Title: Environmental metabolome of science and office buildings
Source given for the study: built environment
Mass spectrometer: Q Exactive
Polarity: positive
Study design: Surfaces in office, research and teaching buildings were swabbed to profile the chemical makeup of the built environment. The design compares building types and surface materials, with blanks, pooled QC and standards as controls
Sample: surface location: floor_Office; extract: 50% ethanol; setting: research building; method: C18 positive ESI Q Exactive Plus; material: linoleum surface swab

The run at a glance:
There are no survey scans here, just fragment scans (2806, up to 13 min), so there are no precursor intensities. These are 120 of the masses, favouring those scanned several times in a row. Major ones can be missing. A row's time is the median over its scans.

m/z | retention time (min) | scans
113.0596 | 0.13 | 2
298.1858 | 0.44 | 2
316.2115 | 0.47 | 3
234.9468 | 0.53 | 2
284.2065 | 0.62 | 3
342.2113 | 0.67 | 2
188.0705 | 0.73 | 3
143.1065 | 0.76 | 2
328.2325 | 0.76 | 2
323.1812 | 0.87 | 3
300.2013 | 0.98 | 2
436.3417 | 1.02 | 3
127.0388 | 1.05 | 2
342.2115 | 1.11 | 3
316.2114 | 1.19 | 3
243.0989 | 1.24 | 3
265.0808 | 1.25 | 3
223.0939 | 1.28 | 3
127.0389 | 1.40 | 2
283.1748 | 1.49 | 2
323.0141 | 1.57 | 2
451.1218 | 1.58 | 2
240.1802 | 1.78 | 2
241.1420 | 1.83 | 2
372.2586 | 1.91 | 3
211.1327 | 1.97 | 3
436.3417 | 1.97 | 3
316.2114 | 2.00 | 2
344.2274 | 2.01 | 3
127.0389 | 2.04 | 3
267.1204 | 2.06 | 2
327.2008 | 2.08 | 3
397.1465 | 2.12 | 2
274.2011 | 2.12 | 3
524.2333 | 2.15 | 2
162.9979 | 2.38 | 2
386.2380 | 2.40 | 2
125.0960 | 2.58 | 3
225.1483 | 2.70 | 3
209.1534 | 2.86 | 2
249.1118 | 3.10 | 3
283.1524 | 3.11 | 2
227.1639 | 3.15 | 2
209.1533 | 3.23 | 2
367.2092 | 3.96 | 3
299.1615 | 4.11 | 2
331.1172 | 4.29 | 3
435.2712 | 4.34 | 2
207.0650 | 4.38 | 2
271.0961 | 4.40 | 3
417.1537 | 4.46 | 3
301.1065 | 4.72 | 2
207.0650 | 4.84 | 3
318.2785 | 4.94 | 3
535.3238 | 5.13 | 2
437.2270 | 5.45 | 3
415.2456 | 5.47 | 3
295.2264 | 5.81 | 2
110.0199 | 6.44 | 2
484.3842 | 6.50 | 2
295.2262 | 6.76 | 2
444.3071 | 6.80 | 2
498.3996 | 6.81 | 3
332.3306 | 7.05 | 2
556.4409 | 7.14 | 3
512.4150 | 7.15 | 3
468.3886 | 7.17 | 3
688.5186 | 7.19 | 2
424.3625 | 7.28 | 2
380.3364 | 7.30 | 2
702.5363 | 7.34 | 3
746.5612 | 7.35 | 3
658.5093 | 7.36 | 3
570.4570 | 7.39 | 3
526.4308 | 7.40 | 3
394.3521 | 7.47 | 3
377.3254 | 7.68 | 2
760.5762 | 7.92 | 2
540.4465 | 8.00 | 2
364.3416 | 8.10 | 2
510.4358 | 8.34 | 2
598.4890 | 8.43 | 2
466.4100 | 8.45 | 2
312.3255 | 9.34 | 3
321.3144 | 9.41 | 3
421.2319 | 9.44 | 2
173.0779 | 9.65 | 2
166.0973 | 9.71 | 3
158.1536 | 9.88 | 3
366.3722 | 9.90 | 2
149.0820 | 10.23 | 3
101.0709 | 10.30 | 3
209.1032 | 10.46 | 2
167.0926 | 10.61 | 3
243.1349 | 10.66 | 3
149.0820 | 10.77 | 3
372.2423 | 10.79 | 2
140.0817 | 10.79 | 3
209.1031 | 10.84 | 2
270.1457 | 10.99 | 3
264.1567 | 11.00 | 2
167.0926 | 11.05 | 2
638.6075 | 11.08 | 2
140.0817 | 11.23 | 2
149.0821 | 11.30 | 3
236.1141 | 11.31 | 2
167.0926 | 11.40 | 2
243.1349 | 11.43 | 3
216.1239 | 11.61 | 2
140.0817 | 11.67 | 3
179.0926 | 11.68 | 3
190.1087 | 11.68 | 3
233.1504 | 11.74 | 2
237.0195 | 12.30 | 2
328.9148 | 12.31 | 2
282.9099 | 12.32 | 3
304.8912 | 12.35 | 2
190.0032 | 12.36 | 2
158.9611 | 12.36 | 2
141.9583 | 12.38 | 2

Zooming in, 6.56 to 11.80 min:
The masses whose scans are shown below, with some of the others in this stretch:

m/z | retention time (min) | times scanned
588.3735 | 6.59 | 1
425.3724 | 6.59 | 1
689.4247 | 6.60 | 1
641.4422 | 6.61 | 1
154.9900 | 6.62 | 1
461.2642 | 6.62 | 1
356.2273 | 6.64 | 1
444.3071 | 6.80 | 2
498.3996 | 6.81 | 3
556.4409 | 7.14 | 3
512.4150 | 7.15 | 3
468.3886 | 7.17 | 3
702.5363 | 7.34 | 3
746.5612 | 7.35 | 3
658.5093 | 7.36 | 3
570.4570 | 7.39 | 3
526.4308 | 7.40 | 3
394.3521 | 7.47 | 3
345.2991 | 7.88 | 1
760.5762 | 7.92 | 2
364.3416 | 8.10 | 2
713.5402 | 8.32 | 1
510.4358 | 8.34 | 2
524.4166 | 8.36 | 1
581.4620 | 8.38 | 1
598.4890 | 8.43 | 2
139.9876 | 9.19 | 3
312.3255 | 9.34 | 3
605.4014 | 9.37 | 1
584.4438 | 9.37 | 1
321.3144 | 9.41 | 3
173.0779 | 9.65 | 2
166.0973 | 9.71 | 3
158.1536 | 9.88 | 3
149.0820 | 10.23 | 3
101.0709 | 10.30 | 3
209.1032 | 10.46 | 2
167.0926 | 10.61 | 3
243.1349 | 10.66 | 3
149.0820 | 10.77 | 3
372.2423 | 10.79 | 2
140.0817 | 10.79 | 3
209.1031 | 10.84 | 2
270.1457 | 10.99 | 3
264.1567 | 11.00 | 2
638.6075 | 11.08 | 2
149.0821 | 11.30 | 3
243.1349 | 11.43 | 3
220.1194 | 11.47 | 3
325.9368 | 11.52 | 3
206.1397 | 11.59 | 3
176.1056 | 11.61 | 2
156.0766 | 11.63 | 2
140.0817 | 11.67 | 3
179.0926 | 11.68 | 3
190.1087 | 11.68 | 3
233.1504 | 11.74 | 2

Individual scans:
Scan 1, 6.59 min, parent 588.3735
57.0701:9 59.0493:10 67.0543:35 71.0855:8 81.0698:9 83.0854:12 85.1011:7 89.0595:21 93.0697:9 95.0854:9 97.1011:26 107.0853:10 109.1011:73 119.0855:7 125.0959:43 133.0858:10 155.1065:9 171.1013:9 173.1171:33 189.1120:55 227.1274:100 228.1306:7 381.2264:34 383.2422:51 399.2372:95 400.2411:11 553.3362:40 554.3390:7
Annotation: Best ion formula, uncertain: C30H54NO10+.
Peaks: m/z 553.3362 C30H49O9+; m/z 399.2372 C21H35O7+; m/z 383.2422 C21H35O6+; m/z 381.2264 C21H33O6+; m/z 227.1274 C12H19O4+; m/z 189.1120 C9H17O4+; m/z 173.1171 C9H17O3+; m/z 171.1013 C9H15O3+; m/z 155.1065 C9H15O2+; m/z 133.0858 C6H13O3+; m/z 125.0959 C8H13O+; m/z 119.0855 C9H11+; m/z 109.1011 C8H13+; m/z 107.0853 C8H11+; m/z 97.1011 C7H13+; m/z 95.0854 C7H11+; m/z 93.0697 C7H9+; m/z 89.0595 C4H9O2+; m/z 85.1011 C6H13+; m/z 83.0854 C6H11+; m/z 81.0698 C6H9+; m/z 71.0855 C5H11+; m/z 67.0543 C5H7+; m/z 59.0493 C3H7O+; m/z 57.0701 C4H9+

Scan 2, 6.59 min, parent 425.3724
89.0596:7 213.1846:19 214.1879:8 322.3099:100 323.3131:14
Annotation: [M+H]+ of C25H48N2O3; a weak lead is CCCCCCCCC=CCCCCCCCC(=O)NCCC[N+](C)(C)CC(=O)[O-] or something close to it. Likely class: Carboxylic acids and derivatives.
Peaks: m/z 322.3099 C21H40NO+; m/z 213.1846 C13H25O2+

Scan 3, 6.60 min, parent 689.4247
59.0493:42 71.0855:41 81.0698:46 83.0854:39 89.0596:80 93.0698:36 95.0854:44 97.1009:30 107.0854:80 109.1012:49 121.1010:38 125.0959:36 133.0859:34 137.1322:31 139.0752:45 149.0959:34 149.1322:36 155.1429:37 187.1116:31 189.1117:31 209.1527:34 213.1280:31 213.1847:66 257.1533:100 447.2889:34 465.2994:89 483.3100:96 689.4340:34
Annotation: Best ion formula, uncertain: C39H61O10+.
Peaks: m/z 483.3100 C30H43O5+; m/z 465.2994 C30H41O4+; m/z 257.1533 C17H21O2+; m/z 213.1847 C13H25O2+; m/z 213.1280 C15H17O+; m/z 209.1527 C13H21O2+; m/z 189.1117 C9H17O4+; m/z 187.1116 C13H15O+; m/z 155.1429 C10H19O+; m/z 149.1322 C11H17+; m/z 149.0959 C10H13O+; m/z 139.0752 C8H11O2+; m/z 137.1322 C10H17+; m/z 125.0959 C8H13O+; m/z 121.1010 C9H13+; m/z 109.1012 C8H13+; m/z 107.0854 C8H11+; m/z 97.1009 C7H13+; m/z 95.0854 C7H11+; m/z 93.0698 C7H9+; m/z 83.0854 C6H11+; m/z 81.0698 C6H9+; m/z 71.0855 C5H11+; m/z 59.0493 C3H7O+

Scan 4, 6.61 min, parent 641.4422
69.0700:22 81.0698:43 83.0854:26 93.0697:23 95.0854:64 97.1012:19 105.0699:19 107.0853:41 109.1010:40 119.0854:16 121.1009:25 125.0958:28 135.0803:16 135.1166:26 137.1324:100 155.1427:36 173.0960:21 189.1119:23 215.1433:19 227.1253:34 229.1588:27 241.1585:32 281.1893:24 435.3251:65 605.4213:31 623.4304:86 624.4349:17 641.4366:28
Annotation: Best ion formula, uncertain: C39H61O7+. This ion alone may not settle the call.
Peaks: m/z 641.4366 precursor; m/z 623.4304 C39H59O6+; m/z 605.4213 C39H57O5+; m/z 435.3251 C30H43O2+; m/z 281.1893 C20H25O+; m/z 241.1585 C17H21O+; m/z 229.1588 C16H21O+; m/z 215.1433 C15H19O+; m/z 189.1119 C9H17O4+; m/z 173.0960 C12H13O+; m/z 155.1427 C10H19O+; m/z 137.1324 C10H17+; m/z 135.1166 C10H15+; m/z 135.0803 C9H11O+; m/z 125.0958 C8H13O+; m/z 121.1009 C9H13+; m/z 119.0854 C9H11+; m/z 109.1010 C8H13+; m/z 107.0853 C8H11+; m/z 105.0699 C8H9+; m/z 97.1012 C7H13+; m/z 95.0854 C7H11+; m/z 93.0697 C7H9+; m/z 83.0854 C6H11+; m/z 81.0698 C6H9+; m/z 69.0700 C5H9+

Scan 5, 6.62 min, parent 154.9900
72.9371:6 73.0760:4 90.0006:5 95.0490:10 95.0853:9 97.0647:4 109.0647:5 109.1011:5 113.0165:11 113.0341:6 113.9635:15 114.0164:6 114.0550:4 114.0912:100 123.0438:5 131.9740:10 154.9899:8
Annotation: Reads as inorganic or metal-containing ion. A better scan would help confirm this.

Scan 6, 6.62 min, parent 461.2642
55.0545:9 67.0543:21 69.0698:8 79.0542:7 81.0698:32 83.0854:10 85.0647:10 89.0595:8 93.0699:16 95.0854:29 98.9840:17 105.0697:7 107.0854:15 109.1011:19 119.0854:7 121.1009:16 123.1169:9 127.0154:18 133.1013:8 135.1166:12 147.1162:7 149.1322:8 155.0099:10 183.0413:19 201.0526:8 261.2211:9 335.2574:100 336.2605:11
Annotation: [M+H]+ of C23H41O7P; a weak lead is CCC=CCC=CCC=CCCCCCCCC(=O)OCC(O)COP(=O)(O)OCC or something close to it.
Peaks: m/z 335.2574 C21H35O3+; m/z 261.2211 C18H29O+; m/z 201.0526 C5H14O6P+; m/z 183.0413 C5H12O5P+; m/z 155.0099 C3H8O5P+; m/z 149.1322 C11H17+; m/z 147.1162 C11H15+; m/z 135.1166 C10H15+; m/z 133.1013 C10H13+; m/z 127.0154 C2H8O4P+; m/z 123.1169 C9H15+; m/z 121.1009 C9H13+; m/z 119.0854 C9H11+; m/z 109.1011 C8H13+; m/z 107.0854 C8H11+; m/z 105.0697 C8H9+; m/z 98.9840 H4O4P+; m/z 95.0854 C7H11+; m/z 93.0699 C7H9+; m/z 89.0595 C4H9O2+; m/z 85.0647 C5H9O+; m/z 83.0854 C6H11+; m/z 81.0698 C6H9+; m/z 79.0542 C6H7+; m/z 69.0698 C5H9+; m/z 67.0543 C5H7+; m/z 55.0545 C4H7+
Possible structures for C23H41O7P [M+H]+ (probability): 0.43 CCC=CCC=CCC=CCCCCCCCC(=O)OCC(O)COP(=O)(O)OCC; 0.04 CCC=CCC=CCC=CCCCCCCCC(=O)OC(CO)COP(=O)(O)OCC (in silico); 0.53 not listed

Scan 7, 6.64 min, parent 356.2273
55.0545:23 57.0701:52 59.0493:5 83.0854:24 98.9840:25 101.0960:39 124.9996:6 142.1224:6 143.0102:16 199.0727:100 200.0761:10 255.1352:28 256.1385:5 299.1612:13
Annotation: C16H36O6P+; most likely C16H35O6P as [M+H]+. No structure assigned. The selected precursor is its M+1 isotope peak.

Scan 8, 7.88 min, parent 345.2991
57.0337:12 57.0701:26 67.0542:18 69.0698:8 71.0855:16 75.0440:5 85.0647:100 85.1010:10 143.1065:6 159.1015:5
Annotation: C20H41O4+; most likely C20H40O4 as [M+H]+. No structure assigned.
Peaks: m/z 159.1015 C8H15O3+; m/z 143.1065 C8H15O2+; m/z 85.1010 C6H13+; m/z 85.0647 C5H9O+; m/z 75.0440 C3H7O2+; m/z 71.0855 C5H11+; m/z 69.0698 C5H9+; m/z 67.0542 C5H7+; m/z 57.0701 C4H9+; m/z 57.0337 C3H5O+

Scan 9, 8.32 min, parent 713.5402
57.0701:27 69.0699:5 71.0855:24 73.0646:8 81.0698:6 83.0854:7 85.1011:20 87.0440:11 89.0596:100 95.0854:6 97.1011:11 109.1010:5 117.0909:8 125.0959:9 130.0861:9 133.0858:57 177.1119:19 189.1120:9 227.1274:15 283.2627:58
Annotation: Composition C37H77O12+; not identified further. Likely class: Organooxygen compounds.
Peaks: m/z 283.2627 C18H35O2+; m/z 227.1274 C12H19O4+; m/z 189.1120 C9H17O4+; m/z 177.1119 C8H17O4+; m/z 133.0858 C6H13O3+; m/z 125.0959 C8H13O+; m/z 117.0909 C6H13O2+; m/z 109.1010 C8H13+; m/z 97.1011 C7H13+; m/z 95.0854 C7H11+; m/z 89.0596 C4H9O2+; m/z 87.0440 C4H7O2+; m/z 85.1011 C6H13+; m/z 83.0854 C6H11+; m/z 81.0698 C6H9+; m/z 73.0646 C4H9O+; m/z 71.0855 C5H11+; m/z 69.0699 C5H9+; m/z 57.0701 C4H9+

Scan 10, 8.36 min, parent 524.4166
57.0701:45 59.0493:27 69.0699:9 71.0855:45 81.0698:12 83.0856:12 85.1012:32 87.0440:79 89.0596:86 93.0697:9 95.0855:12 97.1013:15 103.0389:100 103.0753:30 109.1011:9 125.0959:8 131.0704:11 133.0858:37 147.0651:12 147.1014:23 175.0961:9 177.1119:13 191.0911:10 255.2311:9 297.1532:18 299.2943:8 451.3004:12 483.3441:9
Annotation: C27H58NO8+; most likely C27H54O8 as [M+NH4]+. No structure assigned. Likely class: Carboxylic acids and derivatives.
Peaks: m/z 299.2943 C19H39O2+; m/z 297.1532 C12H25O8+; m/z 255.2311 C16H31O2+; m/z 191.0911 C8H15O5+; m/z 175.0961 C8H15O4+; m/z 147.1014 C7H15O3+; m/z 147.0651 C6H11O4+; m/z 131.0704 C6H11O3+; m/z 125.0959 C8H13O+; m/z 109.1011 C8H13+; m/z 103.0753 C5H11O2+; m/z 103.0389 C4H7O3+; m/z 97.1013 C7H13+; m/z 95.0855 C7H11+; m/z 93.0697 C7H9+; m/z 87.0440 C4H7O2+; m/z 85.1012 C6H13+; m/z 83.0856 C6H11+; m/z 81.0698 C6H9+; m/z 71.0855 C5H11+; m/z 69.0699 C5H9+; m/z 59.0493 C3H7O+; m/z 57.0701 C4H9+
Possible structures for C27H54O8 [M+NH4]+ (probability): 0.24 CCCCCCCCCCCCCCCOCCOCCOCCOCCOCCOCC(=O)O; 0.76 not listed

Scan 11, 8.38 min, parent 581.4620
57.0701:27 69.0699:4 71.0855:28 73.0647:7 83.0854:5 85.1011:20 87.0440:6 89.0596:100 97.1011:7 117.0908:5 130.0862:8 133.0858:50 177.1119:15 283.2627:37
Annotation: Composition C31H65O9+; not identified further.
Peaks: m/z 283.2627 C18H35O2+; m/z 117.0908 C6H13O2+; m/z 97.1011 C7H13+; m/z 87.0440 C4H7O2+; m/z 85.1011 C6H13+; m/z 83.0854 C6H11+; m/z 73.0647 C4H9O+; m/z 71.0855 C5H11+; m/z 69.0699 C5H9+; m/z 57.0701 C4H9+

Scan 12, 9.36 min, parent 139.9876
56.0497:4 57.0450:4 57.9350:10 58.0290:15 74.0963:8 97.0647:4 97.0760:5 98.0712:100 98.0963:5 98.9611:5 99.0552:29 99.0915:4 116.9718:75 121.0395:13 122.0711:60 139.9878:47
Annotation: No annotation.

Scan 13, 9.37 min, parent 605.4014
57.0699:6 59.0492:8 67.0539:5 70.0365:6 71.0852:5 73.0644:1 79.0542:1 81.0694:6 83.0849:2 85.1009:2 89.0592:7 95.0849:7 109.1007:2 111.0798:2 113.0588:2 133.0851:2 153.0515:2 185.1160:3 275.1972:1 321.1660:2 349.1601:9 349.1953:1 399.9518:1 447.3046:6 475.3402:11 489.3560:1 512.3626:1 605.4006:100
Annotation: Best ion formula, uncertain: C33H58NaO8+.
Peaks: m/z 605.4006 precursor; m/z 321.1660 C16H26NaO5+; m/z 275.1972 C16H28NaO2+; m/z 185.1160 C10H17O3+; m/z 153.0515 C6H10NaO3+; m/z 113.0588 C6H9O2+; m/z 111.0798 C7H11O+; m/z 109.1007 C8H13+; m/z 95.0849 C7H11+; m/z 85.1009 C6H13+; m/z 83.0849 C6H11+; m/z 81.0694 C6H9+; m/z 79.0542 C6H7+; m/z 73.0644 C4H9O+; m/z 71.0852 C5H11+; m/z 67.0539 C5H7+; m/z 59.0492 C3H7O+; m/z 57.0699 C4H9+

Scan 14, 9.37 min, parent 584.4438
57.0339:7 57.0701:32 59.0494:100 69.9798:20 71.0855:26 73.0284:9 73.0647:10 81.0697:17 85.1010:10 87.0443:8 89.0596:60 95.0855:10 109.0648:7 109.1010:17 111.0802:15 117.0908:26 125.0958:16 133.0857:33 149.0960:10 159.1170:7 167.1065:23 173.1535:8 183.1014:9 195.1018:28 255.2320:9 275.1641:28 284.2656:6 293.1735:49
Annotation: Low-mass fragments fit 173.1535 C10H21O2+, 159.1170 C12H15+, 149.0960 C10H13O+, 133.0857 C6H13O3+, 125.0958 C8H13O+, 117.0908 C6H13O2+, 111.0802 C7H11O+, 109.1010 C8H13+, 109.0648 C7H9O+, 95.0855 C7H11+, 89.0596 C4H9O2+, 87.0443 C4H7O2+, 85.1010 C6H13+, 81.0697 C6H9+, 73.0647 C4H9O+, 73.0284 C3H5O2+, 71.0855 C5H11+, 59.0494 C3H7O+, 57.0701 C4H9+, 57.0339 C3H5O+. Possible markers: 133.0857 (polyethylene glycol unit), 89.0596 (polyethylene glycol unit).

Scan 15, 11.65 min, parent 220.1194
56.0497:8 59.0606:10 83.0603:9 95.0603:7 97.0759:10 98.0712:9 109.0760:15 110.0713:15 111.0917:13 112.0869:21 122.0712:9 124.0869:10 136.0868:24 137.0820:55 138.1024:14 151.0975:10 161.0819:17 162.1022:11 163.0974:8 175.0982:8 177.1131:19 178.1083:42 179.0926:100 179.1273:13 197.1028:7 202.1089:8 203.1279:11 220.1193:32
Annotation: Best ion formula, uncertain: C10H14N5O+.
Peaks: m/z 220.1193 precursor; m/z 202.1089 C10H12N5+; m/z 179.0926 C8H11N4O+; m/z 178.1083 C8H12N5+; m/z 175.0982 C9H11N4+; m/z 163.0974 C8H11N4+; m/z 162.1022 C9H12N3+; m/z 161.0819 C8H9N4+; m/z 151.0975 C7H11N4+; m/z 138.1024 C7H12N3+; m/z 137.0820 C6H9N4+; m/z 136.0868 C7H10N3+; m/z 124.0869 C6H10N3+; m/z 122.0712 C6H8N3+; m/z 112.0869 C5H10N3+; m/z 111.0917 C6H11N2+; m/z 110.0713 C5H8N3+; m/z 109.0760 C6H9N2+; m/z 98.0712 C4H8N3+; m/z 97.0759 C5H9N2+; m/z 95.0603 C5H7N2+; m/z 83.0603 C4H7N2+; m/z 59.0606 C2H7N2+; m/z 56.0497 C3H6N+

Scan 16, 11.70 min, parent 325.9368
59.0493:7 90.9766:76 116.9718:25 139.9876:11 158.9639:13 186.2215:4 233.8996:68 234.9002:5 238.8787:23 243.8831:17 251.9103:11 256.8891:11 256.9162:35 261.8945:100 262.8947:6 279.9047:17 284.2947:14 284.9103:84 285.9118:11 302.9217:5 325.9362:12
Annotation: Reads as inorganic or metal-containing ion.

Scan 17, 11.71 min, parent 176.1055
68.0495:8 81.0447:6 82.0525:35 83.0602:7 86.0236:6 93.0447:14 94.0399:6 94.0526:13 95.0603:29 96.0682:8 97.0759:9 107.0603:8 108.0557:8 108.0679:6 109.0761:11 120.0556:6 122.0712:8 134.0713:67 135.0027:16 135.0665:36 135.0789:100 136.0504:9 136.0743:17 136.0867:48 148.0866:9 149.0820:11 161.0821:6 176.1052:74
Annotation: Low-mass fragments fit 161.0821 C8H9N4+, 149.0820 C7H9N4+, 148.0866 C8H10N3+, 136.0867 C7H10N3+, 135.0665 C6H7N4+, 134.0713 C7H8N3+, 122.0712 C6H8N3+, 120.0556 C6H6N3+, 109.0761 C6H9N2+, 108.0557 C5H6N3+, 107.0603 C6H7N2+, 68.0495 C4H6N+.

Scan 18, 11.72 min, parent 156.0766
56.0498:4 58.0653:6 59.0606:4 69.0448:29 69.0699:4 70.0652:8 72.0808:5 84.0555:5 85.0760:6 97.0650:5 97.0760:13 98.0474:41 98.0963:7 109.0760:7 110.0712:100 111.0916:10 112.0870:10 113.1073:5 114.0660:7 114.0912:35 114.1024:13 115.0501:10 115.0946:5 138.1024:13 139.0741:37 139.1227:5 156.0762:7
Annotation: Tentatively histidine, NC(Cc1c[nH]cn1)C(=O)O (C6H9N3O2, [M+H]+).
Peaks: m/z 156.0762 precursor; m/z 139.0741 C6H9N3O+•; m/z 115.0501 C4H7N2O2+; m/z 114.0660 C4H8N3O+; m/z 112.0870 C5H10N3+; m/z 110.0712 C5H8N3+; m/z 97.0760 C5H9N2+; m/z 85.0760 C4H9N2+; m/z 84.0555 C3H6N3+; m/z 72.0808 C4H10N+; m/z 70.0652 C4H8N+; m/z 69.0699 C5H9+; m/z 69.0448 C3H5N2+; m/z 59.0606 C2H7N2+; m/z 58.0653 C3H8N+; m/z 56.0498 C3H6N+
Possible structures for C6H9N3O2 [M+H]+ (probability): 0.56 histidine, NC(Cc1c[nH]cn1)C(=O)O; 0.44 not listed

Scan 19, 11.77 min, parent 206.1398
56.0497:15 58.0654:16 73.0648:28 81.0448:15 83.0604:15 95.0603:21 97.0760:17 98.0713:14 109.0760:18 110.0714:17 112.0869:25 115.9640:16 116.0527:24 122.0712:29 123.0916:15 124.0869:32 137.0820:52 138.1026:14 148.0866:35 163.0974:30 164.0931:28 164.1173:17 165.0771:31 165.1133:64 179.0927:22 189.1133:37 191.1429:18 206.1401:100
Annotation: Best ion formula, uncertain: C10H16N5+.
Peaks: m/z 206.1401 precursor; m/z 189.1133 C10H13N4+; m/z 165.1133 C8H13N4+; m/z 164.1173 C9H14N3+; m/z 164.0931 C7H10N5+; m/z 163.0974 C8H11N4+; m/z 148.0866 C8H10N3+; m/z 138.1026 C7H12N3+; m/z 137.0820 C6H9N4+; m/z 124.0869 C6H10N3+; m/z 123.0916 C7H11N2+; m/z 122.0712 C6H8N3+; m/z 112.0869 C5H10N3+; m/z 110.0714 C5H8N3+; m/z 109.0760 C6H9N2+; m/z 98.0713 C4H8N3+; m/z 97.0760 C5H9N2+; m/z 95.0603 C5H7N2+; m/z 83.0604 C4H7N2+; m/z 81.0448 C4H5N2+; m/z 58.0654 C3H8N+; m/z 56.0497 C3H6N+

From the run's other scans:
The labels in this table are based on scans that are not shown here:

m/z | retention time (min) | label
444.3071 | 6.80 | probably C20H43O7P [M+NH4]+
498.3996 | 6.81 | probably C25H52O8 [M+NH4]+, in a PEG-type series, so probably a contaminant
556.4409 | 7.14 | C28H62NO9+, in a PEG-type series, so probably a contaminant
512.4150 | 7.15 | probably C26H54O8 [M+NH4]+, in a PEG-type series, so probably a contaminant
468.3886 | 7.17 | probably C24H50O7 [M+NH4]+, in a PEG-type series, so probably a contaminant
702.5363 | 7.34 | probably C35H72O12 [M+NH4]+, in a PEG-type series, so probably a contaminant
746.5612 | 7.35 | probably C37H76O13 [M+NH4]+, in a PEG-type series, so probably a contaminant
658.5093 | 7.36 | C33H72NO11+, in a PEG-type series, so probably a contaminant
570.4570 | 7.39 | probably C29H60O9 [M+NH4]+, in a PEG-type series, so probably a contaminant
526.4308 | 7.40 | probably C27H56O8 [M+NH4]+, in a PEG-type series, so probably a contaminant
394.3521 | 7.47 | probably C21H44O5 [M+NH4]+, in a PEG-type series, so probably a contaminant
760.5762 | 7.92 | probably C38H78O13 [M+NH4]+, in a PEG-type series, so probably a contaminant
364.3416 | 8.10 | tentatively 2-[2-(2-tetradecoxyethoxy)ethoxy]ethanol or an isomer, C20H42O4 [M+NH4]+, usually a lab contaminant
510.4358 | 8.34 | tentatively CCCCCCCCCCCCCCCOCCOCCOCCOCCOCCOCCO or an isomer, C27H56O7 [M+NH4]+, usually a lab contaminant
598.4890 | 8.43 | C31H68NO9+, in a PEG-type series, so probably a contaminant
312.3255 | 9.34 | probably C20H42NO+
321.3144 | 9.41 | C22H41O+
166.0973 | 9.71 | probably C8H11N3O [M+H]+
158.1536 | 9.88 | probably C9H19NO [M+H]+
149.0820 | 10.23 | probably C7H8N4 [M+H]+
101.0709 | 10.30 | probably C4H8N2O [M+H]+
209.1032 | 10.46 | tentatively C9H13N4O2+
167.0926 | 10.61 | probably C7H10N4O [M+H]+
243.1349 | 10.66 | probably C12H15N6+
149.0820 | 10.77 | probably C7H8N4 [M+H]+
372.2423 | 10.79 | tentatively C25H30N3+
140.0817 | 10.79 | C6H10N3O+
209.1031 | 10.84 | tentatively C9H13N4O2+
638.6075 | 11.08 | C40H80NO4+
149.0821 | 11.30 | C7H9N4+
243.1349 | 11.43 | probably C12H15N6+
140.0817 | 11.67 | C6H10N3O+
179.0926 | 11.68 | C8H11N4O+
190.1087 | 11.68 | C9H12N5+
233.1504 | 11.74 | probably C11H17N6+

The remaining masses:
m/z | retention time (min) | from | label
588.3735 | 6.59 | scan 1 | tentatively C30H54NO10+
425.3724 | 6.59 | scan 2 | tentatively CCCCCCCCC=CCCCCCCCC(=O)NCCC[N+](C)(C)CC(=O)[O-] or an isomer, C25H48N2O3 [M+H]+, usually a lab contaminant
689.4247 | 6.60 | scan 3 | tentatively C39H61O10+
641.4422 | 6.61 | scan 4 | tentatively C39H61O7+
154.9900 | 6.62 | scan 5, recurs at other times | probably an inorganic or metal-containing ion (perhaps background, or a peak's tail)
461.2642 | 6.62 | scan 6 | tentatively CCC=CCC=CCC=CCCCCCCCC(=O)OCC(O)COP(=O)(O)OCC or an isomer, C23H41O7P [M+H]+
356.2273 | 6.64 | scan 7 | perhaps an isotope peak of C16H36O6P+
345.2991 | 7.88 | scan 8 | probably C20H40O4 [M+H]+
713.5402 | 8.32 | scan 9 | C37H77O12+
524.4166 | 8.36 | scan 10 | probably C27H54O8 [M+NH4]+
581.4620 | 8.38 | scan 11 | C31H65O9+, in a PEG-type series, so probably a contaminant
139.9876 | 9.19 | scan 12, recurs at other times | unassigned (perhaps background, or a peak's tail)
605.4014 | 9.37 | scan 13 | tentatively C33H58NaO8+
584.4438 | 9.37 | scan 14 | unassigned
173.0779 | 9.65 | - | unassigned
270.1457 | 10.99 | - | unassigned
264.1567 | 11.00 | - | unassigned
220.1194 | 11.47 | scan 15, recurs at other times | tentatively C10H14N5O+ (perhaps background, or a peak's tail)
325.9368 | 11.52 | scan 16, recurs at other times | probably an inorganic or metal-containing ion (perhaps background, or a peak's tail)
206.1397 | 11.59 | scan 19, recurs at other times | tentatively C10H16N5+ (perhaps background, or a peak's tail)
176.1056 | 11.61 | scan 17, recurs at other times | unassigned (perhaps background, or a peak's tail)
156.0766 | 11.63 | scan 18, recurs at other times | tentatively histidine, C6H9N3O2 [M+H]+ (perhaps background, or a peak's tail)